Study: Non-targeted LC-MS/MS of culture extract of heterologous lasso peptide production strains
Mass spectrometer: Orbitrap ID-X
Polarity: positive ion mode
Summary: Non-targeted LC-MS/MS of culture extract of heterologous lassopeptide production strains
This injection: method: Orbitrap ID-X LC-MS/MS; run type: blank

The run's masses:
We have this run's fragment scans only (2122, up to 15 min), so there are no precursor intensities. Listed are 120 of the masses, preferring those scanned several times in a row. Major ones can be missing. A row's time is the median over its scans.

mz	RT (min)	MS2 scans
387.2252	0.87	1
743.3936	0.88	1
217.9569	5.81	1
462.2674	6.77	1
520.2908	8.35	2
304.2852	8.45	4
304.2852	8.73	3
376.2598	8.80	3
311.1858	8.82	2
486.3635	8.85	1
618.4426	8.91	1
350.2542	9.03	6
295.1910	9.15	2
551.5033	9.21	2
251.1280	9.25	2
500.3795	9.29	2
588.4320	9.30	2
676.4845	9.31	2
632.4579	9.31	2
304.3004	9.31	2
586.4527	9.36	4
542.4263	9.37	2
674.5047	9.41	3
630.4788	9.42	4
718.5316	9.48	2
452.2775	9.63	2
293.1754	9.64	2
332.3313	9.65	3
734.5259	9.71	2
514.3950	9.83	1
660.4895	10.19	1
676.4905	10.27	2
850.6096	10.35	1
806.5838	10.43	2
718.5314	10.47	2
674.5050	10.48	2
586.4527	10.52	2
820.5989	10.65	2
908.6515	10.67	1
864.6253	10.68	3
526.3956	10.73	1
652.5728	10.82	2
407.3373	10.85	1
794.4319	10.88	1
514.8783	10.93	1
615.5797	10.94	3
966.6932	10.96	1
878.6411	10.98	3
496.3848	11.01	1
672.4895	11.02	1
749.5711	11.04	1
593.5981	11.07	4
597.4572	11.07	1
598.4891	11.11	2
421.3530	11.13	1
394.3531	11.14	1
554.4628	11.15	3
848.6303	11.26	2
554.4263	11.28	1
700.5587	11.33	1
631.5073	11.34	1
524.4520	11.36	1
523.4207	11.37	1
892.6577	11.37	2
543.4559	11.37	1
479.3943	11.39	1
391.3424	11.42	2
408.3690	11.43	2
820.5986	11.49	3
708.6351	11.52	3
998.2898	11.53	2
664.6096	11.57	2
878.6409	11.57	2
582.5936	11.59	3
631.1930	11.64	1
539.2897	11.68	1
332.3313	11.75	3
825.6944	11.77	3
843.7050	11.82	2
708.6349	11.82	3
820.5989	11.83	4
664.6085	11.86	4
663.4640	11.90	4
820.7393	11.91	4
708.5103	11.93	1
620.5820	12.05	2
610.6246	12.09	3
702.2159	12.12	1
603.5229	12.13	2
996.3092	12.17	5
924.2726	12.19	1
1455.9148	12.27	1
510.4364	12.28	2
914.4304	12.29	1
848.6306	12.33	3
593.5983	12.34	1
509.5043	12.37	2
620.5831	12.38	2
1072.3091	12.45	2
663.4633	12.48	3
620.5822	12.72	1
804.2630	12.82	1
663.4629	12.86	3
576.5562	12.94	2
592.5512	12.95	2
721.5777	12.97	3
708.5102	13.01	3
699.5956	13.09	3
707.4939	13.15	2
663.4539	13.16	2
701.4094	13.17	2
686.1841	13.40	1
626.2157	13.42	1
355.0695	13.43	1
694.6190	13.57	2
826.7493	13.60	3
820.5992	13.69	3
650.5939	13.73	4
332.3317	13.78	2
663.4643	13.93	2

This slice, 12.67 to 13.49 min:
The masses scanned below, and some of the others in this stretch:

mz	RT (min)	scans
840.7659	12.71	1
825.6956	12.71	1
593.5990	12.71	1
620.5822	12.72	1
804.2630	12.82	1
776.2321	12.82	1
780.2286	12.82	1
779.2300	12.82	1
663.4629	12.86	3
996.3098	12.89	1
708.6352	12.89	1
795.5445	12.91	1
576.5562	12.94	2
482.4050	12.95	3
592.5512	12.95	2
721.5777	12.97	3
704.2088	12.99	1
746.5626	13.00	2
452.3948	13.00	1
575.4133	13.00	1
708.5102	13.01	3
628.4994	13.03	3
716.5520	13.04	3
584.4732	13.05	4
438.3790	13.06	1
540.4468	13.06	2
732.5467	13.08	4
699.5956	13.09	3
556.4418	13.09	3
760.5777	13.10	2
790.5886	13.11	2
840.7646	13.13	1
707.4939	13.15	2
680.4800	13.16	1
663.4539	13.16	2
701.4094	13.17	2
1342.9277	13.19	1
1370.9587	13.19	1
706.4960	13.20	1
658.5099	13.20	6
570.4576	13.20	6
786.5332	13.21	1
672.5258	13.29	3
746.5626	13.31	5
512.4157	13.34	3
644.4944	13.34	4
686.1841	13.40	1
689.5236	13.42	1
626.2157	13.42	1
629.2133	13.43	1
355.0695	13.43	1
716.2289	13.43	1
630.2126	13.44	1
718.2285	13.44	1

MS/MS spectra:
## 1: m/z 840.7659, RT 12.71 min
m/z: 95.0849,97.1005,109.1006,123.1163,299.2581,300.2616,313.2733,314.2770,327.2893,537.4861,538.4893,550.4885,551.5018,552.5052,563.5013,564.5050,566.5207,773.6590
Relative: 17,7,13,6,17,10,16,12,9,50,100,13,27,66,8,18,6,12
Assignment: Assigned product ions: 551.5018 C35H67O4+, 537.4861 C34H65O4+, 299.2581 C18H35O3+. The ion is C51H102NO7+. Much of the strong signal is not assigned to this ion.

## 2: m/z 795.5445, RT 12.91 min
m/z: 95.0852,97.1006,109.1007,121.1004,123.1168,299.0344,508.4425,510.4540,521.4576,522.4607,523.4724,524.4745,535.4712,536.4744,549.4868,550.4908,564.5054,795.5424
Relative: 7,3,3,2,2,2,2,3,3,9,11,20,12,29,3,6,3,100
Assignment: Ion formula probably C39H80NaO14+. This ion alone may not settle the call.

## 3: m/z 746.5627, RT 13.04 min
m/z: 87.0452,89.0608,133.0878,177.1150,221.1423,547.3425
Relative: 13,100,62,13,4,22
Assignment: Ion formula probably C37H80NO13+.

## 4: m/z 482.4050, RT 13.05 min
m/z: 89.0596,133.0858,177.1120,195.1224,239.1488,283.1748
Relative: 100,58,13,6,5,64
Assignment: Fragments: 283.1748 C12H27O7+, 239.1488 C10H23O6+, 195.1224 C8H19O5+. C25H56NO7+; most likely C25H52O7 as [M+NH4]+. No structure assigned.
Structure candidates for C25H52O7 [M+NH4]+, most likely first:
CCCCCCCCCCCCCOCCOCCOCCOCCOCCOCCO, p=27%
CCCCCCCCCCCC(C)OCCOCCOCCOCCOCCOCCO (in silico), p=8%
not listed, p=65%

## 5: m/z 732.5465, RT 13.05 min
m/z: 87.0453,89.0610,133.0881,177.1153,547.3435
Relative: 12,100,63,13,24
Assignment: Ion formula probably C36H78NO13+. This scan alone may not settle the call.

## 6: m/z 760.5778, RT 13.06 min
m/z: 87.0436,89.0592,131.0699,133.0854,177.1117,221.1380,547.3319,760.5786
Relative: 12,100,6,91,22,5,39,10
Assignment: Fragments: 547.3319 C24H51O13+, 131.0699 C6H11O3+, 89.0592 C4H9O2+, 87.0436 C4H7O2+. C38H82NO13+; most likely C38H78O13 as [M+NH4]+. No structure assigned. Class: Organooxygen compounds.
Structure candidates for C38H78O13 [M+NH4]+, most likely first:
CCCCCCCCCCCCCCOCCOCCOCCOCCOCCOCCOCCOCCOCCOCCOCCOCCO, p=36%
CCCCCCCCCCCCC(C)OCCOCCOCCOCCOCCOCCOCCOCCOCCOCCOCCOCCO (in silico), p=3%
not listed, p=61%

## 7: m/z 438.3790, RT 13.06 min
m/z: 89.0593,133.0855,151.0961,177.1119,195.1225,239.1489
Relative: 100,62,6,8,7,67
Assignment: Assigned ions: 239.1489 C10H23O6+, 195.1225 C8H19O5+, 151.0961 C6H15O4+. C23H52NO6+; most likely C23H48O6 as [M+NH4]+. No structure assigned.
Structure candidates for C23H48O6 [M+NH4]+, most likely first:
2-[2-[2-[2-(2-tridecoxyethoxy)ethoxy]ethoxy]ethoxy]ethanol, CCCCCCCCCCCCCOCCOCCOCCOCCOCCO, p=20%
CCCCCCCCCCCC(C)OCCOCCOCCOCCOCCO (in silico), p=11%
not listed, p=69%

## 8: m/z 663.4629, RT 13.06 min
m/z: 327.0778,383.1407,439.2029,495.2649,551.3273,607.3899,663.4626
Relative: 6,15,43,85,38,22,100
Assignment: Ion formula probably C33H68NaO11+. This ion alone may not settle the call. Much of the strong signal is not assigned to this ion.

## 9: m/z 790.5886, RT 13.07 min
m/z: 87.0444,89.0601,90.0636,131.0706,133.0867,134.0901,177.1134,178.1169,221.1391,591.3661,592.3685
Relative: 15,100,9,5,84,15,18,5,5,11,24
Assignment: C39H84NO14+; most likely C39H80O14 as [M+NH4]+. No structure assigned. This scan alone may not settle the call.
Structure candidates for C39H80O14 [M+NH4]+, most likely first:
CCCCCCCCCCCCCOCCOCCOCCOCCOCCOCCOCCOCCOCCOCCOCCOCCOCCO, p=22%
CCCCCCCCCCCC(C)OCCOCCOCCOCCOCCOCCOCCOCCOCCOCCOCCOCCOCCO (in silico), p=3%
CC(C)CCCCCCCCCCOCCOCCOCCOCCOCCOCCOCCOCCOCCOCCOCCOCCOCCO, p=3%
not listed, p=72%

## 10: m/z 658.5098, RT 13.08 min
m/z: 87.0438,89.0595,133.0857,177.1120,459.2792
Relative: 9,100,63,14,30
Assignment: Fragments: 459.2792 C20H43O11+, 89.0595 C4H9O2+, 87.0438 C4H7O2+. C33H72NO11+; most likely C33H68O11 as [M+NH4]+. No structure assigned. Class: Organooxygen compounds.
Structure candidates for C33H68O11 [M+NH4]+, most likely first:
C13-Alcohol-10-ethoxylate, CCCCCCCCCCCCCOCCOCCOCCOCCOCCOCCOCCOCCOCCOCCO, p=23%
CCCCCCCCCCCC(C)OCCOCCOCCOCCOCCOCCOCCOCCOCCOCCO, p=20%
CC(C)CCCCCCCCCCOCCOCCOCCOCCOCCOCCOCCOCCOCCOCCO, p=5%
not listed, p=52%

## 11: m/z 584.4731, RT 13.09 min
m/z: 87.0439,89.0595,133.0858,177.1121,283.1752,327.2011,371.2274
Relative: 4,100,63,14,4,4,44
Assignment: Assigned ions: 371.2274 C16H35O9+, 327.2011 C14H31O8+, 283.1752 C12H27O7+, 89.0595 C4H9O2+, 87.0439 C4H7O2+. [M+NH4]+ of C30H62O9; a weak lead is CCCCCCCCCCCCCCOCCOCCOCCOCCOCCOCCOCCOCCO or something close to it.

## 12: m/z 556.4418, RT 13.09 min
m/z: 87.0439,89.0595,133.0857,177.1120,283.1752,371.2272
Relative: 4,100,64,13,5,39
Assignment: Assigned ions: 371.2272 C16H35O9+, 283.1752 C12H27O7+, 89.0595 C4H9O2+. [M+NH4]+ of C28H58O9; probably Octaethylene glycol monododecyl ether, CCCCCCCCCCCCOCCOCCOCCOCCOCCOCCOCCOCCO or a near isomer. Class: Organooxygen compounds.

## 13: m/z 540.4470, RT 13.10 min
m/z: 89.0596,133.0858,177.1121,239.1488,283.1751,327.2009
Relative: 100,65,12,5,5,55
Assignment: Fragment formulas: 327.2009 C14H31O8+, 239.1488 C10H23O6+. [M+NH4]+ of C28H58O8; a weak lead is CCCCCCCCCCCCCCOCCOCCOCCOCCOCCOCCOCCO or something close to it. Class: Organooxygen compounds.

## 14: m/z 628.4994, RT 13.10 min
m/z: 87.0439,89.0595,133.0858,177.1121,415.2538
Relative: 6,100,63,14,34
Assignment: Assigned ions: 415.2538 C18H39O10+, 89.0595 C4H9O2+, 87.0439 C4H7O2+. [M+NH4]+ of C32H66O10; a weak lead is CCCCCCCCCCCCCCOCCOCCOCCOCCOCCOCCOCCOCCOCCO or something close to it.

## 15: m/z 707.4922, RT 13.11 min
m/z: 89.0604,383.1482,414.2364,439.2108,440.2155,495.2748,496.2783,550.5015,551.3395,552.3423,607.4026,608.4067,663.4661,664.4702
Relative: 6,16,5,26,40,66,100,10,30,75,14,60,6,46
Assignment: Ion formula probably C35H72NaO12+. This ion alone may not settle the call.

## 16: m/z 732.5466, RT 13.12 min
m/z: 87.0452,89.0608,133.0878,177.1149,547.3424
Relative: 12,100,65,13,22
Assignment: Ion formula probably C36H78NO13+. This scan alone may not settle the call.

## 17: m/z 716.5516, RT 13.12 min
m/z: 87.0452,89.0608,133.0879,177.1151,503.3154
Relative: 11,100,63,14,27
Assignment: Ion formula probably C36H78NO12+. This scan alone may not settle the call.

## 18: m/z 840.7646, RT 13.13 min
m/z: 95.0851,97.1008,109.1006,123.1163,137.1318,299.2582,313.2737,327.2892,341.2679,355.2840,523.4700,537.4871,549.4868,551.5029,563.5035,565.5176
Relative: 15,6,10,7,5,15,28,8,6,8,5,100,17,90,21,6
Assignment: Fragments: 551.5029 C35H67O4+, 537.4871 C34H65O4+, 313.2737 C19H37O3+, 299.2582 C18H35O3+. Ion formula probably C51H102NO7+.

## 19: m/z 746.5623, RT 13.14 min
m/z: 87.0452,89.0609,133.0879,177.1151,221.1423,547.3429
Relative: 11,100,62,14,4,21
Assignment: Ion formula probably C37H80NO13+.

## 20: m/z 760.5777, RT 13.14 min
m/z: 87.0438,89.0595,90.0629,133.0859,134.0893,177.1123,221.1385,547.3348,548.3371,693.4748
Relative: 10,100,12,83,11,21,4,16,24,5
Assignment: Assigned ions: 221.1385 C10H21O5+, 89.0595 C4H9O2+, 87.0438 C4H7O2+. C38H82NO13+; most likely C38H78O13 as [M+NH4]+. No structure assigned.
Structure candidates for C38H78O13 [M+NH4]+, most likely first:
CCCCCCCCCCCCCCOCCOCCOCCOCCOCCOCCOCCOCCOCCOCCOCCOCCO, p=52%
not listed, p=48%

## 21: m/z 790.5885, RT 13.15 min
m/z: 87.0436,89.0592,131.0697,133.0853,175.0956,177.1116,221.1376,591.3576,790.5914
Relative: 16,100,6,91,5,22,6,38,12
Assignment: C39H84NO14+; most likely C39H80O14 as [M+NH4]+. No structure assigned.

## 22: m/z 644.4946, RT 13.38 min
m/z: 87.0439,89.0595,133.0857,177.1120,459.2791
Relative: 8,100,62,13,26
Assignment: Fragments: 459.2791 C20H43O11+, 89.0595 C4H9O2+, 87.0439 C4H7O2+. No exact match. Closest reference: Polidocanol, CCCCCCCCCCCCOCCOCCOCCOCCOCCOCCOCCOCCOCCO ([M+NH4]+ 600.4681), shifted by +44.0262 (+C2H4O). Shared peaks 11, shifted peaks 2. Formula C32H66O11, [M+NH4]+. Treat the relationship as a lead only.

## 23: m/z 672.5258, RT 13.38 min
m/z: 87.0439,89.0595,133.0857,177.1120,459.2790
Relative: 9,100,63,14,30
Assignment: Fragment formulas: 459.2790 C20H43O11+, 89.0595 C4H9O2+, 87.0439 C4H7O2+. C34H74NO11+; most likely C34H70O11 as [M+NH4]+. No structure assigned.
Structure candidates for C34H70O11 [M+NH4]+, most likely first:
CCCCCCCCCCCCCCOCCOCCOCCOCCOCCOCCOCCOCCOCCOCCO, p=28%
CCCCCCCCCCCCC(C)OCCOCCOCCOCCOCCOCCOCCOCCOCCOCCO (in silico), p=5%
not listed, p=67%

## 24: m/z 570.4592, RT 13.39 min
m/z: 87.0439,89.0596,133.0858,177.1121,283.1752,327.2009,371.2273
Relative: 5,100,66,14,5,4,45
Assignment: Assigned ions: 371.2273 C16H35O9+, 89.0596 C4H9O2+. C29H64NO9+; most likely C29H60O9 as [M+NH4]+. No structure assigned.
Structure candidates for C29H60O9 [M+NH4]+, most likely first:
CCCCCCCCCCCC(C)OCCOCCOCCOCCOCCOCCOCCOCCO, p=26%
CCCCCCCCCCCCCOCCOCCOCCOCCOCCOCCOCCOCCO, p=14%
CCCCCCCCCCC(CC)OCCOCCOCCOCCOCCOCCOCCOCCO (in silico), p=4%
CCCCCCC(CCCCCC)OCCOCCOCCOCCOCCOCCOCCOCCO (in silico), p=3%
not listed, p=53%

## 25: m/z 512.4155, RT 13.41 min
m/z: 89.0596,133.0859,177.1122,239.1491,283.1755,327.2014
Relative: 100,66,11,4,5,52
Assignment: Fragments: 327.2014 C14H31O8+, 283.1755 C12H27O7+, 239.1491 C10H23O6+, 89.0596 C4H9O2+. C26H58NO8+; most likely C26H54O8 as [M+NH4]+. No structure assigned.

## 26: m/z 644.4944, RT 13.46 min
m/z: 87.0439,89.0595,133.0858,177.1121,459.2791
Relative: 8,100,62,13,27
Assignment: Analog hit: Polidocanol | CCCCCCCCCCCCOCCOCCOCCOCCOCCOCCOCCOCCOCCO | [M+NH4]+ | delta +44.0262 | +C2H4O. (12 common, 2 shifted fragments) Ion C32H70NO11+, neutral C32H66O11. Treat the relationship as a lead only.

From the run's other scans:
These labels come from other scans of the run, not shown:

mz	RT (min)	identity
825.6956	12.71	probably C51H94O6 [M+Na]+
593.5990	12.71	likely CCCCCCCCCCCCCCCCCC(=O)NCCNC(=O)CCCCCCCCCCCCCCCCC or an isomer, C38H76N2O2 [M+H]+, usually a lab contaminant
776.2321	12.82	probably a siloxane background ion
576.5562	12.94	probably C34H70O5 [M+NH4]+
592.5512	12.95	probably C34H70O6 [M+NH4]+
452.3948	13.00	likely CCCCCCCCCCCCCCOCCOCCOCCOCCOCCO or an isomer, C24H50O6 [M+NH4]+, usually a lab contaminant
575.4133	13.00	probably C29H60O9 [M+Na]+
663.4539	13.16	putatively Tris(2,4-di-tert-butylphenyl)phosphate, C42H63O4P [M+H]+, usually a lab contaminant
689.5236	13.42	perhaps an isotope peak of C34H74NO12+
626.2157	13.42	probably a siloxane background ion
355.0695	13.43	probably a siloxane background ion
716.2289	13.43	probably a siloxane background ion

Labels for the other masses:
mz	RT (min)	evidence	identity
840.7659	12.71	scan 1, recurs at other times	probably C51H102NO7+ (the spectrum may be mixed) (perhaps background, or a peak's tail)
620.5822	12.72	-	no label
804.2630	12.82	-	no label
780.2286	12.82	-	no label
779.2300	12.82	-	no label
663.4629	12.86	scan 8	tentatively C33H68NaO11+ (the spectrum may be mixed)
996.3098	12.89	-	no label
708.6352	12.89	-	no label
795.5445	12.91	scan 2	tentatively C39H80NaO14+
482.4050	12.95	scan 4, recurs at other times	probably C25H52O7 [M+NH4]+ (perhaps background, or a peak's tail)
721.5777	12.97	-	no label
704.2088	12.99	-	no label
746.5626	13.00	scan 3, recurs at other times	tentatively C37H80NO13+ (perhaps background, or a peak's tail)
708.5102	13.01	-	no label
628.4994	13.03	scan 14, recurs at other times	tentatively CCCCCCCCCCCCCCOCCOCCOCCOCCOCCOCCOCCOCCOCCO or an isomer, C32H66O10 [M+NH4]+, usually a lab contaminant (perhaps background, or a peak's tail)
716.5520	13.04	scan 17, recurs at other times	tentatively C36H78NO12+ (perhaps background, or a peak's tail)
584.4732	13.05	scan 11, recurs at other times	tentatively CCCCCCCCCCCCCCOCCOCCOCCOCCOCCOCCOCCOCCO or an isomer, C30H62O9 [M+NH4]+, usually a lab contaminant (perhaps background, or a peak's tail)
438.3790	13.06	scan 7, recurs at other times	probably C23H48O6 [M+NH4]+ (perhaps background, or a peak's tail)
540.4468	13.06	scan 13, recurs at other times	tentatively CCCCCCCCCCCCCCOCCOCCOCCOCCOCCOCCOCCO or an isomer, C28H58O8 [M+NH4]+, usually a lab contaminant (perhaps background, or a peak's tail)
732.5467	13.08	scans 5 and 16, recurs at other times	tentatively C36H78NO13+ (perhaps background, or a peak's tail)
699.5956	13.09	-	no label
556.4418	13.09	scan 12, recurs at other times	likely Octaethylene glycol monododecyl ether or an isomer, C28H58O9 [M+NH4]+, usually a lab contaminant (perhaps background, or a peak's tail)
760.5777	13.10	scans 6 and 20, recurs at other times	probably C38H78O13 [M+NH4]+ (perhaps background, or a peak's tail)
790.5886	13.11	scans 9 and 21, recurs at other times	probably C39H80O14 [M+NH4]+ (perhaps background, or a peak's tail)
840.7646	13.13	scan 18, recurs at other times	tentatively C51H102NO7+ (perhaps background, or a peak's tail)
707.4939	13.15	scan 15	tentatively C35H72NaO12+
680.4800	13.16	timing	probably [M+NH4]+ of the molecule that gives 663.4539 (putatively Tris(2,4-di-tert-butylphenyl)phosphate), usually a lab contaminant
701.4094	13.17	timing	probably [M+K]+ of the molecule that gives 663.4539 (putatively Tris(2,4-di-tert-butylphenyl)phosphate), usually a lab contaminant
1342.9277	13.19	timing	probably [2M+NH4]+ of the molecule that gives 663.4539 (putatively Tris(2,4-di-tert-butylphenyl)phosphate), usually a lab contaminant
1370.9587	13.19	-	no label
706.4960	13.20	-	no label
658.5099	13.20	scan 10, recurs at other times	probably C33H68O11 [M+NH4]+ (perhaps background, or a peak's tail)
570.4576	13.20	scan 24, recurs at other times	probably C29H60O9 [M+NH4]+ (perhaps background, or a peak's tail)
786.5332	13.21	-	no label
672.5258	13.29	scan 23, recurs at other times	probably C34H70O11 [M+NH4]+ (perhaps background, or a peak's tail)
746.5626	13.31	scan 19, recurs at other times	tentatively C37H80NO13+ (perhaps background, or a peak's tail)
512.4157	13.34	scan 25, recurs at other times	probably C26H54O8 [M+NH4]+ (perhaps background, or a peak's tail)
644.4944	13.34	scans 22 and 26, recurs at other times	probably C32H66O11 [M+NH4]+ (perhaps background, or a peak's tail)
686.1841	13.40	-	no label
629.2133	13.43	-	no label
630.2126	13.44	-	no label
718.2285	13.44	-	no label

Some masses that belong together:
- At 13.16 min, 4 masses probably come from one molecule, putatively Tris(2,4-di-tert-butylphenyl)phosphate (C42H63O4P), usually a lab contaminant: 663.4539 [M+H]+, 680.4800 [M+NH4]+, 701.4094 [M+K]+ and 1342.9277 [2M+NH4]+.